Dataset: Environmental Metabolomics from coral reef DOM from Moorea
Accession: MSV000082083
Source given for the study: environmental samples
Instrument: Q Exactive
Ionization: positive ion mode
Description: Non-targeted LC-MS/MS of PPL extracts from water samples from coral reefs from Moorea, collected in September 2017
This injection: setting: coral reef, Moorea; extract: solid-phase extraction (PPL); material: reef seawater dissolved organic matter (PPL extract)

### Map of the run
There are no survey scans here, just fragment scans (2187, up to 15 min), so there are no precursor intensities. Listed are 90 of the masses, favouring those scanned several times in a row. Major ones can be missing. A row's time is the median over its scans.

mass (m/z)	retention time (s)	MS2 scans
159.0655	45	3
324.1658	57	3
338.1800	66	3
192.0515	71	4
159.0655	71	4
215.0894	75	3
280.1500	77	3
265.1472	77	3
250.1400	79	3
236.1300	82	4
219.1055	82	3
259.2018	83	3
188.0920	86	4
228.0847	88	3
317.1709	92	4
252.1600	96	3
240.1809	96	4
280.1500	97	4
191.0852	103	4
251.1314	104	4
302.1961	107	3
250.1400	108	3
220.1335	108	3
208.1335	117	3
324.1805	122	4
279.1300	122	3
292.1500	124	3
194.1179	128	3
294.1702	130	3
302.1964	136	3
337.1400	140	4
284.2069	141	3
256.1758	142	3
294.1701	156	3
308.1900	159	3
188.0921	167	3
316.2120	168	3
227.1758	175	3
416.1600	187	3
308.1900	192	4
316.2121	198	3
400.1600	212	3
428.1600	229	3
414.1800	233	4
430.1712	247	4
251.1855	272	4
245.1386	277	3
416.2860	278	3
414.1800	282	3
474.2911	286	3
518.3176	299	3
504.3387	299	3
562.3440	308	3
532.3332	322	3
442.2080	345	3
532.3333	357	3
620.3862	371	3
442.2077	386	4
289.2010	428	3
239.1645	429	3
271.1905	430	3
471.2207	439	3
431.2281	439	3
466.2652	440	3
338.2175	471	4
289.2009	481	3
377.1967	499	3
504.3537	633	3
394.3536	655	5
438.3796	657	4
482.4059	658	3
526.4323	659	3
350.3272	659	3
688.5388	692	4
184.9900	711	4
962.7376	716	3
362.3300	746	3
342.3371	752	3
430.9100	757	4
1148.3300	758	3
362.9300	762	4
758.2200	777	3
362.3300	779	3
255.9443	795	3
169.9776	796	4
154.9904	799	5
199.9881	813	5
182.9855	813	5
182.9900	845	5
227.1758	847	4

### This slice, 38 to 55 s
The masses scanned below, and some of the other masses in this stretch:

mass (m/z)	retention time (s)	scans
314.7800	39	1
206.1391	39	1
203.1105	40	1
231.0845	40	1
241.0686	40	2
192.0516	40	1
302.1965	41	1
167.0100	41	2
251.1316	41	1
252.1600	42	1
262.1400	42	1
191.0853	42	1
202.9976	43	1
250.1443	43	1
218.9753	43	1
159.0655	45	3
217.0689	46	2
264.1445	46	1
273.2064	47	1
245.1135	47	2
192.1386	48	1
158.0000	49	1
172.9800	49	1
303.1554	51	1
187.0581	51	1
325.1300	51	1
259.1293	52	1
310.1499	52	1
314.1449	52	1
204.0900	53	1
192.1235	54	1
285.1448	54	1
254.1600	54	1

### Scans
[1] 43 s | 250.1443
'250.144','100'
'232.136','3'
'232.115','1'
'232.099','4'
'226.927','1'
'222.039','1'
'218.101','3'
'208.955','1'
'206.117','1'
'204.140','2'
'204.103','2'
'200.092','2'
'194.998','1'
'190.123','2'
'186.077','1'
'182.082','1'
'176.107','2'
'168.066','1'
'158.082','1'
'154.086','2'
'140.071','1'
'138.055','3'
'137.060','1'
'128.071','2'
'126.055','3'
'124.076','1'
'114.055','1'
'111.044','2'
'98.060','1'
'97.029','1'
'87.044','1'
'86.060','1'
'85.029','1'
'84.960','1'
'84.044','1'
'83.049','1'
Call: Best ion formula, uncertain: C14H20NO3+.
Fragment ions: 83.049 C5H7O+; 84.044 C4H6NO+; 85.029 C4H5O2+; 86.060 C4H8NO+; 87.044 C4H7O2+; 97.029 C5H5O2+; 98.060 C5H8NO+; 111.044 C6H7O2+; 114.055 C5H8NO2+; 124.076 C7H10NO+; 126.055 C6H8NO2+; 128.071 C6H10NO2+; 137.060 C8H9O2+; 138.055 C7H8NO2+; 140.071 C7H10NO2+; 154.086 C8H12NO2+; 158.082 C7H12NO3+; 168.066 C8H10NO3+; 176.107 C11H14NO+; 182.082 C9H12NO3+; 190.123 C12H16NO+; 204.103 C12H14NO2+; 204.140 C13H18NO+; 206.117 C12H16NO2+; 250.144 C14H20NO3+ precursor

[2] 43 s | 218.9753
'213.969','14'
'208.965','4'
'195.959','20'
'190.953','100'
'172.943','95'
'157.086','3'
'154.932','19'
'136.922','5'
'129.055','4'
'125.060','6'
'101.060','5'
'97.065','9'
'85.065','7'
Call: Reads as inorganic or metal-containing ion.

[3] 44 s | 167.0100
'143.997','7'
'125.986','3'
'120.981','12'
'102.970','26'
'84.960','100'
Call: Probably not a sample metabolite as such: calcium adduct ion, CaC3H8N2O2Na+.

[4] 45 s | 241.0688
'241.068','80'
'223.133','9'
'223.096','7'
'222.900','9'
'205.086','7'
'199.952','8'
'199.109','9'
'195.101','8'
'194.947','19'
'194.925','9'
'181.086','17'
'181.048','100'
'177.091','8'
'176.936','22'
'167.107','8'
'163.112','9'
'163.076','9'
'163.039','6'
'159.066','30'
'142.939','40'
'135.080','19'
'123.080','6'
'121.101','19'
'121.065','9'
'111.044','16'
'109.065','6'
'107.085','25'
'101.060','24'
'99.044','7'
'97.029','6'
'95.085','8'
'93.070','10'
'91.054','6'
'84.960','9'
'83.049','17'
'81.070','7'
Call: [M+Na]+ of C9H14O6; a weak lead is triacetin, CC(=O)OCC(COC(C)=O)OC(C)=O or something close to it.
Candidates for C9H14O6 [M+Na]+, with the chance of each: triacetin, CC(=O)OCC(COC(C)=O)OC(C)=O 0.12; other 0.88
Fragment ions: 81.070 C6H9+; 83.049 C5H7O+; 91.054 C7H7+; 93.070 C7H9+; 95.085 C7H11+; 97.029 C5H5O2+; 99.044 C5H7O2+; 101.060 C5H9O2+; 109.065 C7H9O+; 111.044 C6H7O2+; 121.065 C8H9O+; 123.080 C8H11O+; 159.066 C7H11O4+; 163.039 C9H7O3+; 181.048 C7H10NaO4+; 241.068 C9H14NaO6+ precursor

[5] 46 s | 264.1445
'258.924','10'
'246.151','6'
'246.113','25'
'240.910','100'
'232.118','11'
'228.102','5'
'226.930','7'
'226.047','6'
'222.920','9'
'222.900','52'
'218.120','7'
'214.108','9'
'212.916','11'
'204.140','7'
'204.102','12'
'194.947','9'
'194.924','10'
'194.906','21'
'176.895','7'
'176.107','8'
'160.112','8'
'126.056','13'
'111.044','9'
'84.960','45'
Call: Reads as inorganic or metal-containing ion.

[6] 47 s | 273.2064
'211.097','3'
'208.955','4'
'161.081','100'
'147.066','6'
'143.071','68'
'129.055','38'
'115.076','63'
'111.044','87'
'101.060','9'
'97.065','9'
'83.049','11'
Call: C15H29O4+; most likely C15H28O4 as [M+H]+. No structure assigned.
Fragment ions: 83.049 C5H7O+; 97.065 C6H9O+; 101.060 C5H9O2+; 111.044 C6H7O2+; 115.076 C6H11O2+; 129.055 C6H9O3+; 143.071 C7H11O3+; 147.066 C6H11O4+; 161.081 C7H13O4+

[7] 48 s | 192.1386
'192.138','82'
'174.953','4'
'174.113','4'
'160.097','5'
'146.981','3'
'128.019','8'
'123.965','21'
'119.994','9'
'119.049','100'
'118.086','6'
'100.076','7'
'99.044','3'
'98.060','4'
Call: The ion is C12H18NO+. Likely class: Benzene and substituted derivatives.
Fragment ions: 98.060 C5H8NO+; 100.076 C5H10NO+; 119.049 C8H7O+; 192.138 C12H18NO+ precursor

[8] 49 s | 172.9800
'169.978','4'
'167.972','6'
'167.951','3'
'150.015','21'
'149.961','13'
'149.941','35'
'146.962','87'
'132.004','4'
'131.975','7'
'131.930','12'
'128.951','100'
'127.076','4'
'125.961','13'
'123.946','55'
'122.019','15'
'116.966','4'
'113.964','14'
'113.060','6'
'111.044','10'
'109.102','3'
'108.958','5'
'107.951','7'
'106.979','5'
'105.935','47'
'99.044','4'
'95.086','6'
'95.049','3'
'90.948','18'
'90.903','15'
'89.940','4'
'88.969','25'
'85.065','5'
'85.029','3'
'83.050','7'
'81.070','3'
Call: Reads as inorganic or metal-containing ion.

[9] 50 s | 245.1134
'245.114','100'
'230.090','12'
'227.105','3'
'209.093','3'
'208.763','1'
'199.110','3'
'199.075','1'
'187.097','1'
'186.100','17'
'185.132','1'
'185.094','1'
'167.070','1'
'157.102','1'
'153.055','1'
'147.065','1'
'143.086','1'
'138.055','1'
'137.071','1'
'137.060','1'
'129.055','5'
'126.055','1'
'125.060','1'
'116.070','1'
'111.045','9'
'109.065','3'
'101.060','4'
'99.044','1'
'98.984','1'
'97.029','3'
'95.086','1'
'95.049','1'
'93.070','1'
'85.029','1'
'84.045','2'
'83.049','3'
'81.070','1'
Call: Tentatively Palythine, COC1=C(NCC(=O)O)CC(O)(CO)CC1=N (C10H16N2O5, [M+H]+). Likely class: Carboxylic acids and derivatives.
Candidates for C10H16N2O5 [M+H]+, with the chance of each: Palythine, COC1=C(NCC(=O)O)CC(O)(CO)CC1=N 0.52; other 0.48
Fragment ions: 81.070 C6H9+; 83.049 C5H7O+; 84.045 C4H6NO+; 85.029 C4H5O2+; 93.070 C7H9+; 95.049 C6H7O+; 95.086 C7H11+; 97.029 C5H5O2+; 99.044 C5H7O2+; 101.060 C5H9O2+; 109.065 C7H9O+; 111.045 C6H7O2+; 116.070 C5H10NO2+; 125.060 C7H9O2+; 126.055 C6H8NO2+; 129.055 C6H9O3+; 137.060 C8H9O2+; 137.071 C7H9N2O+; 138.055 C7H8NO2+; 147.065 C6H11O4+; 153.055 C8H9O3+; 167.070 C9H11O3+; 187.097 C9H15O4+; 209.093 C10H13N2O3+; 230.090 C9H14N2O5+•; 245.114 C10H17N2O5+ precursor

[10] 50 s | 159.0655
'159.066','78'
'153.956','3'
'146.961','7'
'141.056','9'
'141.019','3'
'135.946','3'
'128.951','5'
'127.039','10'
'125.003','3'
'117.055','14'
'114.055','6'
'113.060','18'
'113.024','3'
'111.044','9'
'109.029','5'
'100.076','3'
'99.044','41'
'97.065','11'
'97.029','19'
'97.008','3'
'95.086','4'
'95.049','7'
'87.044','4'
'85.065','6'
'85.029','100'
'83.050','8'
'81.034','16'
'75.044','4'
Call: The ion is C7H11O4+.
Fragment ions: 81.034 C5H5O+; 83.050 C5H7O+; 85.029 C4H5O2+; 85.065 C5H9O+; 95.049 C6H7O+; 97.029 C5H5O2+; 97.065 C6H9O+; 99.044 C5H7O2+; 109.029 C6H5O2+; 111.044 C6H7O2+; 113.060 C6H9O2+; 117.055 C5H9O3+; 127.039 C6H7O3+; 159.066 C7H11O4+ precursor

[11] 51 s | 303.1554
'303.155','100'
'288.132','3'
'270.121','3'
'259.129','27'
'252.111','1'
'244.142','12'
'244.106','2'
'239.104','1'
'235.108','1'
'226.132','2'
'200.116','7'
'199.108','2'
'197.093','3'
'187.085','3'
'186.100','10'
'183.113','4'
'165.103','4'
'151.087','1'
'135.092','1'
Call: C13H23N2O6+; most likely C13H22N2O6 as [M+H]+. No structure assigned.
Candidates for C13H22N2O6 [M+H]+, with the chance of each: CN=C1CC(O)(CO)CC(NC(C(=O)O)C(C)O)=C1OC 0.39; COC1=C(NCC(C)O)CC(O)(CO)CC1=NCC(=O)O 0.14; Palythinol, COC1=C(NC(C)CO)CC(O)(CO)CC1=NCC(=O)O 0.10; other 0.37
Fragment ions: 151.087 C8H11N2O+; 165.103 C9H13N2O+; 183.113 C9H15N2O2+; 197.093 C9H13N2O3+; 199.108 C9H15N2O3+; 259.129 C11H19N2O5+; 288.132 C12H20N2O6+•; 303.155 C13H23N2O6+ precursor

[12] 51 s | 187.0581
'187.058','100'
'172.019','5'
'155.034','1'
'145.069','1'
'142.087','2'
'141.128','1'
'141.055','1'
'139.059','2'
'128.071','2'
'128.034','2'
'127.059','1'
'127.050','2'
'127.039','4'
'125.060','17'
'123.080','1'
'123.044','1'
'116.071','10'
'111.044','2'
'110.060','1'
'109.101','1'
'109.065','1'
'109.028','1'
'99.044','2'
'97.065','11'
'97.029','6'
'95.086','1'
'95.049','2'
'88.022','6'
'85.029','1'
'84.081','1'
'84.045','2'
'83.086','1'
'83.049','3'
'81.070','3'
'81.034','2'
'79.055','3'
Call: C6H12NaO5+; most likely C6H12O5 as [M+Na]+. No structure assigned.

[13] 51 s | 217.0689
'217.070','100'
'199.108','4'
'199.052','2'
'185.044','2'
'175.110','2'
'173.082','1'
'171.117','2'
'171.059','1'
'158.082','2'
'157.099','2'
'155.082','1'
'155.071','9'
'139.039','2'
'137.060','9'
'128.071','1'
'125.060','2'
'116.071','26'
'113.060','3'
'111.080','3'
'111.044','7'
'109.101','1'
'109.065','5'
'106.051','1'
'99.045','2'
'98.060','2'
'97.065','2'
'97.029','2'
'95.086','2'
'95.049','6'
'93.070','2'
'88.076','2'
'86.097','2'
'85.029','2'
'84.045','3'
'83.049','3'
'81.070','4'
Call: C7H14NaO6+; most likely C7H14O6 as [M+Na]+. No structure assigned.

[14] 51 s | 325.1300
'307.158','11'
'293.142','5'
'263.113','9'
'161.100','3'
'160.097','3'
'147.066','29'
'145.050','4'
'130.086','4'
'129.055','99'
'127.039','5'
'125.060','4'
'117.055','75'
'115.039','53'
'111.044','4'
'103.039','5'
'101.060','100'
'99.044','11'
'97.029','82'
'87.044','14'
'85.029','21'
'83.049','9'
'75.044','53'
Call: Tentative formulas, best first: C17H17N4O3+ 0.63. The first would be C17H16N4O3 as [M+H]+. Under C17H17N4O3+: peaks explained: 129.055 C6H9O3+, 127.039 C6H7O3+, 117.055 C5H9O3+, 115.039 C5H7O3+, 111.044 C6H7O2+, 103.039 C4H7O3+, 101.060 C5H9O2+, 99.044 C5H7O2+, 97.029 C5H5O2+, 87.044 C4H7O2+, 85.029 C4H5O2+, 83.049 C5H7O+, 75.044 C3H7O2+. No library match.

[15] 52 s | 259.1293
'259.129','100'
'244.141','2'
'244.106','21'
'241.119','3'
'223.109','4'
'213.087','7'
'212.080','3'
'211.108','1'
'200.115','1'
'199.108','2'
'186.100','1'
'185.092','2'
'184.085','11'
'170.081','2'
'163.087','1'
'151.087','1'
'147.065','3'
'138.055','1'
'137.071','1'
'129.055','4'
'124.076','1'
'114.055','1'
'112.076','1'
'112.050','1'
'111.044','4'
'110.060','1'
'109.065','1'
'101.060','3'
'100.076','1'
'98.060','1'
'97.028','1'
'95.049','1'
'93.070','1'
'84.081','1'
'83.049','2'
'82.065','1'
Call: The ion is C11H19N2O5+. Likely class: Carboxylic acids and derivatives.
Fragment ions: 83.049 C5H7O+; 84.081 C5H10N+; 95.049 C6H7O+; 97.028 C5H5O2+; 100.076 C5H10NO+; 101.060 C5H9O2+; 109.065 C7H9O+; 110.060 C6H8NO+; 111.044 C6H7O2+; 112.076 C6H10NO+; 114.055 C5H8NO2+; 124.076 C7H10NO+; 129.055 C6H9O3+; 137.071 C7H9N2O+; 138.055 C7H8NO2+; 147.065 C6H11O4+; 151.087 C8H11N2O+; 163.087 C9H11N2O+; 170.081 C8H12NO3+; 184.085 C8H12N2O3+•; 185.092 C8H13N2O3+; 199.108 C9H15N2O3+; 211.108 C10H15N2O3+; 212.080 C9H12N2O4+•; 213.087 C9H13N2O4+; 223.109 C11H15N2O3+; 241.119 C11H17N2O4+; 244.106 C10H16N2O5+•; 259.129 C11H19N2O5+ precursor

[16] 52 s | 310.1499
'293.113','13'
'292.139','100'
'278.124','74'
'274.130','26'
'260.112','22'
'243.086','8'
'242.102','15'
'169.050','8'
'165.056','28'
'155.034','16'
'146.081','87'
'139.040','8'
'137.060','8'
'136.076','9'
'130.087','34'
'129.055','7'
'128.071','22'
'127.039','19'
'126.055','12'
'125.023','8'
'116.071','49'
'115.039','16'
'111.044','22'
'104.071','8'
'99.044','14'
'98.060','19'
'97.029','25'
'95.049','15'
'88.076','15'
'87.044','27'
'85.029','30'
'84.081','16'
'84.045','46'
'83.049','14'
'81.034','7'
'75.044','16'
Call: The ion is C12H24NO8+. Likely class: Organooxygen compounds.
Fragment ions: 75.044 C3H7O2+; 81.034 C5H5O+; 83.049 C5H7O+; 84.045 C4H6NO+; 84.081 C5H10N+; 85.029 C4H5O2+; 87.044 C4H7O2+; 88.076 C4H10NO+; 95.049 C6H7O+; 97.029 C5H5O2+; 98.060 C5H8NO+; 99.044 C5H7O2+; 104.071 C4H10NO2+; 111.044 C6H7O2+; 115.039 C5H7O3+; 116.071 C5H10NO2+; 125.023 C6H5O3+; 126.055 C6H8NO2+; 127.039 C6H7O3+; 128.071 C6H10NO2+; 129.055 C6H9O3+; 130.087 C6H12NO2+; 136.076 C8H10NO+; 137.060 C8H9O2+; 139.040 C7H7O3+; 146.081 C6H12NO3+; 155.034 C7H7O4+; 169.050 C8H9O4+; 242.102 C11H16NO5+; 243.086 C11H15O6+; 274.130 C12H20NO6+; 278.124 C11H20NO7+; 292.139 C12H22NO7+

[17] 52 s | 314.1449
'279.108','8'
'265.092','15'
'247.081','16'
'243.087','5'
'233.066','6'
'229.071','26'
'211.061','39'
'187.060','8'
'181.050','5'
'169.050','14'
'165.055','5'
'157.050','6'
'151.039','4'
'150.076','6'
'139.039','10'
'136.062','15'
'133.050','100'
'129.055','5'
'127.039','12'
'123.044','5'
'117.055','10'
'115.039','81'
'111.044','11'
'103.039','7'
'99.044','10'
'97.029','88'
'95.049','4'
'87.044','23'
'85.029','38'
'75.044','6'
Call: C11H24NO9+; most likely C11H20O9 as [M+NH4]+. No structure assigned. Likely class: Organooxygen compounds.
Fragment ions: 75.044 C3H7O2+; 85.029 C4H5O2+; 87.044 C4H7O2+; 95.049 C6H7O+; 97.029 C5H5O2+; 99.044 C5H7O2+; 103.039 C4H7O3+; 111.044 C6H7O2+; 115.039 C5H7O3+; 117.055 C5H9O3+; 123.044 C7H7O2+; 127.039 C6H7O3+; 129.055 C6H9O3+; 133.050 C5H9O4+; 139.039 C7H7O3+; 150.076 C5H12NO4+; 151.039 C8H7O3+; 157.050 C7H9O4+; 165.055 C9H9O3+; 169.050 C8H9O4+; 181.050 C9H9O4+; 187.060 C8H11O5+; 211.061 C10H11O5+; 229.071 C10H13O6+; 233.066 C9H13O7+; 243.087 C11H15O6+; 247.081 C10H15O7+; 265.092 C10H17O8+; 279.108 C11H19O8+

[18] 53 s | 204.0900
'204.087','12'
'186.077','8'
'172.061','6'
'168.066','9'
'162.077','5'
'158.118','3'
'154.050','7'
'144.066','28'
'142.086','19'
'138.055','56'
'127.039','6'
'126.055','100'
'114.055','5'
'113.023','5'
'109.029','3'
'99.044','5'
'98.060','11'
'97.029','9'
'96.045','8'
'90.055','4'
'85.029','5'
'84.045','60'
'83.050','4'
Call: Small ions: 138.055 C7H8NO2+, 98.060 C5H8NO+, 96.045 C5H6NO+, 84.045 C4H6NO+. Often a marker: 84.045 (glutamate or glutamine fragment); isomers are possible. Formula: undetermined. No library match.

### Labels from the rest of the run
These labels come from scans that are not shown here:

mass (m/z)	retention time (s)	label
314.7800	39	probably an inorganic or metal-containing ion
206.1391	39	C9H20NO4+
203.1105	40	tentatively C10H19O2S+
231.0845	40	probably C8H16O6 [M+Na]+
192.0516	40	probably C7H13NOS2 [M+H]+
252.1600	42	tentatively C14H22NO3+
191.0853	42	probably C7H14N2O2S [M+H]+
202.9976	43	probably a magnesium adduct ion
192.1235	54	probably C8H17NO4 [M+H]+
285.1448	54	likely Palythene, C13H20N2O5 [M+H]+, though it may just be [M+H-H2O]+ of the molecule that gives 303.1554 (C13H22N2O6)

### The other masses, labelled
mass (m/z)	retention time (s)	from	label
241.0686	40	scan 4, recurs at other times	tentatively triacetin or an isomer, C9H14O6 [M+Na]+ (perhaps background, or a peak's tail)
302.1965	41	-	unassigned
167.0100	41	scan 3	probably a calcium adduct ion
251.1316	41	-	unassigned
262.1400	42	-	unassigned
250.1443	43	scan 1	tentatively C14H20NO3+
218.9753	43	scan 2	probably an inorganic or metal-containing ion
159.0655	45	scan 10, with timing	probably [M+H-2H2O]+ of the molecule that gives 217.0689 (C7H14O6)
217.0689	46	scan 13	probably C7H14O6 [M+Na]+
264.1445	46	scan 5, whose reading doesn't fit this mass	unassigned
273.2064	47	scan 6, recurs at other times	probably C15H28O4 [M+H]+ (perhaps background, or a peak's tail)
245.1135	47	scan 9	tentatively Palythine, C10H16N2O5 [M+H]+
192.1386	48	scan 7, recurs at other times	C12H18NO+ (perhaps background, or a peak's tail)
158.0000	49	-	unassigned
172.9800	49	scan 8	probably an inorganic or metal-containing ion
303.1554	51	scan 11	probably C13H22N2O6 [M+H]+
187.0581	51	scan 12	probably C6H12O5 [M+Na]+
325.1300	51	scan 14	unassigned
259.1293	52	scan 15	C11H19N2O5+
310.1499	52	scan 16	C12H24NO8+
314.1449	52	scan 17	probably C11H20O9 [M+NH4]+
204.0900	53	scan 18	unassigned
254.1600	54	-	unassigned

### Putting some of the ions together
- At 46 s, 2 masses probably come from one molecule, C7H14O6: 217.0689 [M+Na]+ and 159.0655 [M+H-2H2O]+.